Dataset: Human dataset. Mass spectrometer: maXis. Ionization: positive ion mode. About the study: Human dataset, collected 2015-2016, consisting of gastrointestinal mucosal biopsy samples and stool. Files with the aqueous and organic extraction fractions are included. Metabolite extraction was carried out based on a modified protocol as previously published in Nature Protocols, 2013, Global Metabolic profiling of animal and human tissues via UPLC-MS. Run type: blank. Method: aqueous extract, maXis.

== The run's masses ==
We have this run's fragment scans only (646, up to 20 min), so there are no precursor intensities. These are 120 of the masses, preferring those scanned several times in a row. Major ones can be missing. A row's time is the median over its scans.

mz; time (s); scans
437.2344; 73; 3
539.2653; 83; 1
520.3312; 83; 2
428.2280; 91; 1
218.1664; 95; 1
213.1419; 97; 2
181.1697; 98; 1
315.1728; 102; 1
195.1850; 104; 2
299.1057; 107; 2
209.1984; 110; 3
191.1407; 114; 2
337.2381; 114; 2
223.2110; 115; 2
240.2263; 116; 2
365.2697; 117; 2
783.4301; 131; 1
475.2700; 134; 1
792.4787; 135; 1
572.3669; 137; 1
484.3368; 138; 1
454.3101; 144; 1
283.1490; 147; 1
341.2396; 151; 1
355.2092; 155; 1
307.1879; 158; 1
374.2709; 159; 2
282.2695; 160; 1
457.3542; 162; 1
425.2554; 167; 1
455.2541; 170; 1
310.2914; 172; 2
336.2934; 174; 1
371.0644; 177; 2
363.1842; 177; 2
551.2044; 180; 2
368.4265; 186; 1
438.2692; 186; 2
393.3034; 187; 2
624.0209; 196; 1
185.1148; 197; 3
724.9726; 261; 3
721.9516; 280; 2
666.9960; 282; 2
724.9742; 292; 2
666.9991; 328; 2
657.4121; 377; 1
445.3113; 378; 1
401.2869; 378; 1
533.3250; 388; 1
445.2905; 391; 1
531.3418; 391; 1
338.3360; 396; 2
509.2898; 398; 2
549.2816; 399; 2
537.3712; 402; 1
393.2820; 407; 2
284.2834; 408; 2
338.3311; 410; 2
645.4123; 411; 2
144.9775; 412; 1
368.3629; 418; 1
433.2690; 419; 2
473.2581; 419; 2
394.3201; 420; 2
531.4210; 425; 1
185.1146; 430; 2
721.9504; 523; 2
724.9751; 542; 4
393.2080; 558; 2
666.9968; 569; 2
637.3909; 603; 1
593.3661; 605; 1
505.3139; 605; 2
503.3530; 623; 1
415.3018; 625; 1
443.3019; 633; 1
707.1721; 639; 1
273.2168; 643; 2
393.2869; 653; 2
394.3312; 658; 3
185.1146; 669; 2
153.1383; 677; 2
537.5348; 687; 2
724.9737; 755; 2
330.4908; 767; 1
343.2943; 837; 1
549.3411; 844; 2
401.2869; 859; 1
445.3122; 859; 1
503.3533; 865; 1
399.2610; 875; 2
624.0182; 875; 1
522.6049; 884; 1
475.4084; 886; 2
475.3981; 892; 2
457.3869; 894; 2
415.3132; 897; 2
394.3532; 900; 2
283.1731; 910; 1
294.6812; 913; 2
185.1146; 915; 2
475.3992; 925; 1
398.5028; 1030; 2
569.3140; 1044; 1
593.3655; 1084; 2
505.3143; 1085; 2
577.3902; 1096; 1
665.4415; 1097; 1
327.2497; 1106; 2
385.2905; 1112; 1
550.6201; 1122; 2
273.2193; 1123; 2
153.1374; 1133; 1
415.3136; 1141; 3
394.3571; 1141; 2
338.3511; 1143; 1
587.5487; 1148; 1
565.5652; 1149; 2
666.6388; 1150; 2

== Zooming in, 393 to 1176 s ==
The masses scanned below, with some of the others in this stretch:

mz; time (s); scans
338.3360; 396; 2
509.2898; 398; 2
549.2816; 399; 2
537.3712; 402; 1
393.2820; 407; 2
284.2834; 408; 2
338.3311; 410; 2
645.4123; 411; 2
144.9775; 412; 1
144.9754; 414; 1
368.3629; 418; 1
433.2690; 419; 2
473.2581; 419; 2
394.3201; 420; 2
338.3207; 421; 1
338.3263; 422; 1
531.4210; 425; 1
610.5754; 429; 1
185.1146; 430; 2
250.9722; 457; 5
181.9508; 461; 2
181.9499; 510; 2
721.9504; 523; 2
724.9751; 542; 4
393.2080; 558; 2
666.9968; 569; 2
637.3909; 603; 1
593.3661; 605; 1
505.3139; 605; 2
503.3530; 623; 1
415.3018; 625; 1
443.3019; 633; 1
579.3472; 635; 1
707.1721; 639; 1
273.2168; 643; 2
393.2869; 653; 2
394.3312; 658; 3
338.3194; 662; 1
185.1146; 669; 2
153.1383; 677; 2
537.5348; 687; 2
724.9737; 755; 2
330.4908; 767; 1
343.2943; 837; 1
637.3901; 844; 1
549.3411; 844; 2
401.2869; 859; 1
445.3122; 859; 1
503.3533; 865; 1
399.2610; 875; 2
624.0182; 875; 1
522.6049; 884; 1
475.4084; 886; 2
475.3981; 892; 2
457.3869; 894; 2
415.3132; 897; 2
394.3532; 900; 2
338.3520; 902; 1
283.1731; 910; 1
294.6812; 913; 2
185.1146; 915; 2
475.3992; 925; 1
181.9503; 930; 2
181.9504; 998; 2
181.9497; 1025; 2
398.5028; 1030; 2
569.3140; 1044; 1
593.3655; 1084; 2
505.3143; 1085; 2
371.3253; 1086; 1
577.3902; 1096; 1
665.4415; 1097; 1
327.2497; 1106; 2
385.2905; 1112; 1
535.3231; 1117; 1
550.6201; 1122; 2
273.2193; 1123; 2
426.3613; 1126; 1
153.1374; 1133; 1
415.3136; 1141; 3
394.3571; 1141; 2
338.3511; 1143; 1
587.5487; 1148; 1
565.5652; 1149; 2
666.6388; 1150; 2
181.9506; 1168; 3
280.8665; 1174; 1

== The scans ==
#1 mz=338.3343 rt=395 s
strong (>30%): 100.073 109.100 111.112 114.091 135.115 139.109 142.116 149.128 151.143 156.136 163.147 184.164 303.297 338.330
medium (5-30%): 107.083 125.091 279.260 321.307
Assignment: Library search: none. No formula scored well. Losses from the precursor: NH3 to 321.307, H2O + NH3 to 303.297, C3H9N to 279.260.

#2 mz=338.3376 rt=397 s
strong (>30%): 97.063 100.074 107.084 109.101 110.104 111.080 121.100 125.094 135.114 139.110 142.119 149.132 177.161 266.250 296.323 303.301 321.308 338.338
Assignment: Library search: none. No formula scored well. Losses from the precursor: H2O + NH3 to 303.301. Fragments with one fitting formula: 109.101 C8H13+.

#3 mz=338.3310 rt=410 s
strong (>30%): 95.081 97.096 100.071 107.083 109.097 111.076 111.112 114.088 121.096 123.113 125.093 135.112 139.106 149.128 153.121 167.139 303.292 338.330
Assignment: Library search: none. No formula scored well. Fragments with one fitting formula: 135.112 C5H15N2O2+, 121.096 C4H13N2O2+.

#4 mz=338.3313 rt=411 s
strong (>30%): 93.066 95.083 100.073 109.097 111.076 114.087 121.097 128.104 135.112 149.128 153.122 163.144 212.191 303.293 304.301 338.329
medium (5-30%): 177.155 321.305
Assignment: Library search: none. No formula scored well. Losses from the precursor: NH3 to 321.305, H2O + NH3 to 303.293.

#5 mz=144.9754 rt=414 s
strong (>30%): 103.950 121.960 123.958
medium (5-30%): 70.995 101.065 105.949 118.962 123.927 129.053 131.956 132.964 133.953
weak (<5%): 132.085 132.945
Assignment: Likely inorganic or metal-containing ion. Estimated probability 0.80.

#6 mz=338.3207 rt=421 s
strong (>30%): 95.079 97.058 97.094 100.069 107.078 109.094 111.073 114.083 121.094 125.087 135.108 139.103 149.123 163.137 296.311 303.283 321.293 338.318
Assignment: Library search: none. No formula scored well. Losses from the precursor: NH3 to 321.293, H2O + NH3 to 303.283, C2H2O to 296.311.

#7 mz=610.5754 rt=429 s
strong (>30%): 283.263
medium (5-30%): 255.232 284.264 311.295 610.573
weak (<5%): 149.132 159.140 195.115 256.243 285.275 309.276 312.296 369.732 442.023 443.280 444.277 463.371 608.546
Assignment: Best ion formula, uncertain: C38H76NO4+. Estimated probability 0.82.
Assigned peaks:
255.232: C16H31O2+
283.263: C18H35O2+
311.295: C20H39O2+
610.573: precursor
Ranked candidates for C38H76NO4 [M]+:
0.36 bis(2-hexadecanoyloxyethyl)-dimethylazanium, CCCCCCCCCCCCCCCC(=O)OCC[N+](C)(C)CCOC(=O)CCCCCCCCCCCCCCC
0.64 other

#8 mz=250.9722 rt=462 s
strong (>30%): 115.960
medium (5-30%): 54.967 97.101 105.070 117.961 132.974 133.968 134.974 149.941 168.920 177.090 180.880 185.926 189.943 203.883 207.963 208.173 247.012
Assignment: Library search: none. No formula scored well.

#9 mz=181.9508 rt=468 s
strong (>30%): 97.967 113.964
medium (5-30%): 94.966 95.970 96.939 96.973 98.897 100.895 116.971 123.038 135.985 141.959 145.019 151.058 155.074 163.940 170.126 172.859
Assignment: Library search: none. No formula scored well. Losses from the precursor: H2O to 163.940.

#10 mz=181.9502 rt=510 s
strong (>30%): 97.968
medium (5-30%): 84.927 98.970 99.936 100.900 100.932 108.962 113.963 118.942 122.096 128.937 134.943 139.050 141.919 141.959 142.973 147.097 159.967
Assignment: Likely inorganic or metal-containing ion. Estimated probability 0.80.

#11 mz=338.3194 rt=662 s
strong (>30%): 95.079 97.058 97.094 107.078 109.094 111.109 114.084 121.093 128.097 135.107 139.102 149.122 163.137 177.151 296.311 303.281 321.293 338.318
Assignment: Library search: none. No formula scored well. Losses from the precursor: NH3 to 321.293, H2O + NH3 to 303.281, C2H2O to 296.311.

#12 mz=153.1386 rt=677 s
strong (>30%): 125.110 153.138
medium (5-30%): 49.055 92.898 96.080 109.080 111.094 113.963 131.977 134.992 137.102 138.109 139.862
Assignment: Ion formula C9H17N2+; adduct and structure open.

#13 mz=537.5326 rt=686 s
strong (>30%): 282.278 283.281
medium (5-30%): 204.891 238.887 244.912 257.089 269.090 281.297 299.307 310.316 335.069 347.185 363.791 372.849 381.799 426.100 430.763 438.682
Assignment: Best ion formula, uncertain: C34H69N2O2+. Estimated probability 0.54.
Assigned peaks:
282.278: C18H36NO+
299.307: C18H39N2O+
Ranked candidates for C34H68N2O2 [M+H]+:
0.20 N-[2-(hexadecanoylamino)ethyl]hexadecanamide, CCCCCCCCCCCCCCCC(=O)NCCNC(=O)CCCCCCCCCCCCCCC
0.06 2-hexyl-N-[2-(2-hexyldecanoylamino)ethyl]decanamide, CCCCCCCCC(CCCCCC)C(=O)NCCNC(=O)C(CCCCCC)CCCCCCCC
0.74 other

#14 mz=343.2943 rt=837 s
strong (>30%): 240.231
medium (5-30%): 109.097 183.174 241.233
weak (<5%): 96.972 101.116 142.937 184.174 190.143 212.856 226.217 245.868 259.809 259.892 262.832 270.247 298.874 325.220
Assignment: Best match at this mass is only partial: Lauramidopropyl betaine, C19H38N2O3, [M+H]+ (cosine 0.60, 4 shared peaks). Tentative formulas, best first: C19H39N2O3+ 0.22.

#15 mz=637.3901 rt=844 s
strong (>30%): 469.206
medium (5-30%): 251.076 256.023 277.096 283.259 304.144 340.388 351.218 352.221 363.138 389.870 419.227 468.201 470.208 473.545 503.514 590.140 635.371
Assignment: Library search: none. Tentative formulas, best first: C33H58NaO10+ 0.10.

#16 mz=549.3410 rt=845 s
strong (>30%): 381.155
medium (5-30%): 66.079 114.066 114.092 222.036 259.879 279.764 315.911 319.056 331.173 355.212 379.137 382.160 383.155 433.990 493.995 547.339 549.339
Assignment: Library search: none. Tentative formulas, best first: C31H49O8+ 0.11. Fragments with one fitting formula: 114.092 C6H12NO+.

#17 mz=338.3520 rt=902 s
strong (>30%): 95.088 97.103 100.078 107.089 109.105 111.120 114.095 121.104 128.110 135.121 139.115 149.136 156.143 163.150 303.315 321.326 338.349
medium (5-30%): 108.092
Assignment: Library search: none. No formula scored well. Losses from the precursor: NH3 to 321.326, H2O + NH3 to 303.315.

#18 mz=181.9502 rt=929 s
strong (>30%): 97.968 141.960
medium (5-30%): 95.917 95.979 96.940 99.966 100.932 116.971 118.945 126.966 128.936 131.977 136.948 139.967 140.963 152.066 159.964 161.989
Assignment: Likely inorganic or metal-containing ion. Estimated probability 0.80.

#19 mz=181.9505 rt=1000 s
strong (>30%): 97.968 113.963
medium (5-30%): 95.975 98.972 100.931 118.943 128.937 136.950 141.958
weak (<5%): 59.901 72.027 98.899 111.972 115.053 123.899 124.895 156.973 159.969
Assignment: Likely inorganic or metal-containing ion. Estimated probability 0.80.

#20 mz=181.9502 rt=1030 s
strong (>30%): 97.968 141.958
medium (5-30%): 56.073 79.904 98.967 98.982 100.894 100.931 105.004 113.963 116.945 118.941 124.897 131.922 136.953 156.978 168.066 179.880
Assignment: Likely inorganic or metal-containing ion. Estimated probability 0.80.

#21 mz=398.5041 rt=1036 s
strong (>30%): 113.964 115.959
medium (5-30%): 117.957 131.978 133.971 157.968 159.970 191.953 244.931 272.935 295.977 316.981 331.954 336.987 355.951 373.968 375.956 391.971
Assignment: Likely inorganic or metal-containing ion. A better scan would help confirm this. Estimated probability 0.72.

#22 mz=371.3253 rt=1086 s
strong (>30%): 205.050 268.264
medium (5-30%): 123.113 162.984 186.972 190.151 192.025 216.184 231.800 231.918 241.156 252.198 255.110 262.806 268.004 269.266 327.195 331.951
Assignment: Best ion formula, uncertain: C21H43N2O3+. Estimated probability 0.57.
Assigned peaks:
268.264: C17H34NO+

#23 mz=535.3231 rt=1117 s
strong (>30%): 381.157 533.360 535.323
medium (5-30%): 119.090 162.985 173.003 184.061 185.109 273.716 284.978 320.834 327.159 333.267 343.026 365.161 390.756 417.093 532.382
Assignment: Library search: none. No formula scored well.

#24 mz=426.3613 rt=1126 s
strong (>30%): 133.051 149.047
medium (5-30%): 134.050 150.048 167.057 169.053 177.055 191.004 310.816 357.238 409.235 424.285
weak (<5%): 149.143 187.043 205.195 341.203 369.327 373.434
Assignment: Likely siloxane background ion. Estimated probability 0.95.

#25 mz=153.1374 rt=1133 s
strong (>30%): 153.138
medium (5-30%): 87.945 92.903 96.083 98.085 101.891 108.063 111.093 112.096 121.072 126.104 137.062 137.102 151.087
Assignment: Best ion formula, uncertain: C9H17N2+.

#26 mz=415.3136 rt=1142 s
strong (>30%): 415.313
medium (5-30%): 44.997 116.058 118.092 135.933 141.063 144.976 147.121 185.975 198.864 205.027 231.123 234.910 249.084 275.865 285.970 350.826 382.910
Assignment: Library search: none. No formula scored well.

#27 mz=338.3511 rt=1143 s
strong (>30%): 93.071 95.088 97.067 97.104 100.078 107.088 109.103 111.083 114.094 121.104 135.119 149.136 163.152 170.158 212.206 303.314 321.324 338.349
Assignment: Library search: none. No formula scored well. Losses from the precursor: NH3 to 321.324, H2O + NH3 to 303.314. Fragments with one fitting formula: 93.071 C7H9+.

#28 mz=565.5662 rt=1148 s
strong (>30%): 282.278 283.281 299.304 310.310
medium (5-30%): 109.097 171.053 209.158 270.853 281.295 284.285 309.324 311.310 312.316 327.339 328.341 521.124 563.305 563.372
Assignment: Ion C36H73N2O2+, likely [M+H]+ of C36H72N2O2; structure open. Estimated probability 0.74.
Assigned peaks:
281.295: C18H37N2+
282.278: C18H36NO+
299.304: C18H39N2O+
309.324: C20H41N2+
310.310: C20H40NO+
327.339: C20H43N2O+
Ranked candidates for C36H72N2O2 [M+H]+:
0.29 N-[2-(hexadecanoylamino)ethyl]octadecanamide, CCCCCCCCCCCCCCCCCC(=O)NCCNC(=O)CCCCCCCCCCCCCCC
0.13 N-[4-(hexadecanoylamino)butyl]hexadecanamide, CCCCCCCCCCCCCCCC(=O)NCCCCNC(=O)CCCCCCCCCCCCCCC
0.58 other

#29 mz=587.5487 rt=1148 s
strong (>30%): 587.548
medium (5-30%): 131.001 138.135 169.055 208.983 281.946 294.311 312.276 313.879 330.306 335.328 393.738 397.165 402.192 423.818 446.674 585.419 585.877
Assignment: Elutes with scan 28, and the two masses fit one molecule, C36H72N2O2, as [M+H]+ there and [M+Na]+ here. The ion is then C36H72N2NaO2+.

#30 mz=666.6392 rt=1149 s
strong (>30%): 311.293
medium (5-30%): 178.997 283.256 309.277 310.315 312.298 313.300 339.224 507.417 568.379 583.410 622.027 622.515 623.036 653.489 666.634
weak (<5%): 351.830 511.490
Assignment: Best ion formula, uncertain: C42H84NO4+. Estimated probability 0.78.
Assigned peaks:
309.277: C20H37O2+
311.293: C20H39O2+
666.634: precursor

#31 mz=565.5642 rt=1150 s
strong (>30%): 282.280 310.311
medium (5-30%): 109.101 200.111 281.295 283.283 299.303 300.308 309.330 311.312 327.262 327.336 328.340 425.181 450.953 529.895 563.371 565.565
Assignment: Best ion formula, uncertain: C36H73N2O2+. A better scan would help confirm this. Estimated probability 0.72.
Assigned peaks:
109.101: C8H13+
281.295: C18H37N2+
282.280: C18H36NO+
299.303: C18H39N2O+
310.311: C20H40NO+
327.336: C20H43N2O+
565.565: precursor
Ranked candidates for C36H72N2O2 [M+H]+:
0.18 N-[2-(hexadecanoylamino)ethyl]octadecanamide, CCCCCCCCCCCCCCCCCC(=O)NCCNC(=O)CCCCCCCCCCCCCCC
0.08 N-[4-(hexadecanoylamino)butyl]hexadecanamide, CCCCCCCCCCCCCCCC(=O)NCCCCNC(=O)CCCCCCCCCCCCCCC
0.74 other

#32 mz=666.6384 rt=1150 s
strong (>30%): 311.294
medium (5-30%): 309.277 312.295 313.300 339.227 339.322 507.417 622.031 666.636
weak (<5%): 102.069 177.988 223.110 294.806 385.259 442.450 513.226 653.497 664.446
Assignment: Best ion formula, uncertain: C42H84NO4+. Estimated probability 0.80.
Assigned peaks:
309.277: C20H37O2+
311.294: C20H39O2+
339.322: C22H43O2+
666.636: precursor

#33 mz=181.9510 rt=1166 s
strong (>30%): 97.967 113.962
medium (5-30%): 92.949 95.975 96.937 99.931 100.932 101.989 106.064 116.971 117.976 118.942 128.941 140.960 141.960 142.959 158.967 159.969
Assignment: Likely inorganic or metal-containing ion. Estimated probability 0.80.

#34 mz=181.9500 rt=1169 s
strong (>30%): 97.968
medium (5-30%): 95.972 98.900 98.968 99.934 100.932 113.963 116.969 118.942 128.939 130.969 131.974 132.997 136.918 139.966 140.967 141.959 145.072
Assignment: Likely inorganic or metal-containing ion. Estimated probability 0.80.

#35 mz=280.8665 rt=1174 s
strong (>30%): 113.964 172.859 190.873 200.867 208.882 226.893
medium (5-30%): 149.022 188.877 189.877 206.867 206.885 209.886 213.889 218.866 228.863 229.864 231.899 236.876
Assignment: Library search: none. No formula scored well. Losses from the precursor: CO2 to 236.876, C2H2O3 to 206.867.

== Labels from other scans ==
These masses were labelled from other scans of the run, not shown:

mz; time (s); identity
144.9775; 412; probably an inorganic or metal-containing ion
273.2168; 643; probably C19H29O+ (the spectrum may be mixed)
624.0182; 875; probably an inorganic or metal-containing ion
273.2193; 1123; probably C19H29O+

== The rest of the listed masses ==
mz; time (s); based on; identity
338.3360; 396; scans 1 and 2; unassigned
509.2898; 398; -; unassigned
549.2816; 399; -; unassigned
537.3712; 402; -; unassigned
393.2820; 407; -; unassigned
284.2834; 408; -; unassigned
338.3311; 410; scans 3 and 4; unassigned
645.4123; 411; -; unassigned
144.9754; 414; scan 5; probably an inorganic or metal-containing ion
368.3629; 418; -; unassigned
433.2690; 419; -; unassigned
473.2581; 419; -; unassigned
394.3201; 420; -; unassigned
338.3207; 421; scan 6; unassigned
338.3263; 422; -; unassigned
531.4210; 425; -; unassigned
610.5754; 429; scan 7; tentatively C38H76NO4+
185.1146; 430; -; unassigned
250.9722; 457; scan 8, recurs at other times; unassigned (perhaps background, or a peak's tail)
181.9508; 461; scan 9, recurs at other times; unassigned (perhaps background, or a peak's tail)
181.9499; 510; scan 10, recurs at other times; probably an inorganic or metal-containing ion (perhaps background, or a peak's tail)
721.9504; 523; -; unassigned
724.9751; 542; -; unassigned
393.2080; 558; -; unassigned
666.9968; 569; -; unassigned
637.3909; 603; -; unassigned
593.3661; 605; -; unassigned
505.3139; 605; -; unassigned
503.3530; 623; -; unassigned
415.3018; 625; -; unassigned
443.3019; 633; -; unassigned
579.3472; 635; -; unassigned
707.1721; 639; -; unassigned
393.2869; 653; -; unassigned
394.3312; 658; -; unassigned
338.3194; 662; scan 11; unassigned
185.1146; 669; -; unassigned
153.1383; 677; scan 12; probably C9H17N2+
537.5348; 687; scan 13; tentatively C34H69N2O2+
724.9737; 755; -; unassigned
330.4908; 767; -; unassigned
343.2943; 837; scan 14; unassigned
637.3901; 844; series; likely an ethoxylated polymer, one of a series with steps of C2H4O
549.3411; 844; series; likely an ethoxylated polymer, one of a series with steps of C2H4O
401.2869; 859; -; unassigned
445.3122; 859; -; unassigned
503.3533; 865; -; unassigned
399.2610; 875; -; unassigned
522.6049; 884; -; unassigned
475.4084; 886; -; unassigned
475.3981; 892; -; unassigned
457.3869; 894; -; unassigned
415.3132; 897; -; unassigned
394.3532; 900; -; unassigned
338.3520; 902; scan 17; unassigned
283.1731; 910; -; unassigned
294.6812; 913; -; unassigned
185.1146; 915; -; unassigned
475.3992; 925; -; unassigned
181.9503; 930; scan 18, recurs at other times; probably an inorganic or metal-containing ion (perhaps background, or a peak's tail)
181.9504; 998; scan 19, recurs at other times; probably an inorganic or metal-containing ion (perhaps background, or a peak's tail)
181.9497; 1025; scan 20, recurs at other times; probably an inorganic or metal-containing ion (perhaps background, or a peak's tail)
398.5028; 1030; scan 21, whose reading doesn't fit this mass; unassigned
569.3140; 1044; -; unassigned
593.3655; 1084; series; likely an ethoxylated polymer, one of a series with steps of C2H4O
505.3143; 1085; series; likely an ethoxylated polymer, one of a series with steps of C2H4O
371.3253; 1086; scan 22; tentatively C21H43N2O3+
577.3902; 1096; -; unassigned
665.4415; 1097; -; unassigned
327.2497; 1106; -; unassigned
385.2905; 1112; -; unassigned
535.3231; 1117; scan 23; unassigned
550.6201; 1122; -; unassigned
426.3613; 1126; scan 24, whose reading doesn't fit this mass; unassigned
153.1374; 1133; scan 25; tentatively C9H17N2+
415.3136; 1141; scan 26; unassigned
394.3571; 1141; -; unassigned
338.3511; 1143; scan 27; unassigned
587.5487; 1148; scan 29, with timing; probably [M+Na]+ of the molecule that gives 565.5652 (C36H72N2O2)
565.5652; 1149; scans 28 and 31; probably C36H72N2O2 [M+H]+
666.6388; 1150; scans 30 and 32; tentatively C42H84NO4+
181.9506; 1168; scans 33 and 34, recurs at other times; probably an inorganic or metal-containing ion (perhaps background, or a peak's tail)
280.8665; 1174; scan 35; unassigned

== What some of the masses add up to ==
- At 1149 s, 2 masses probably come from one molecule, C36H72N2O2: 565.5652 [M+H]+ and 587.5487 [M+Na]+.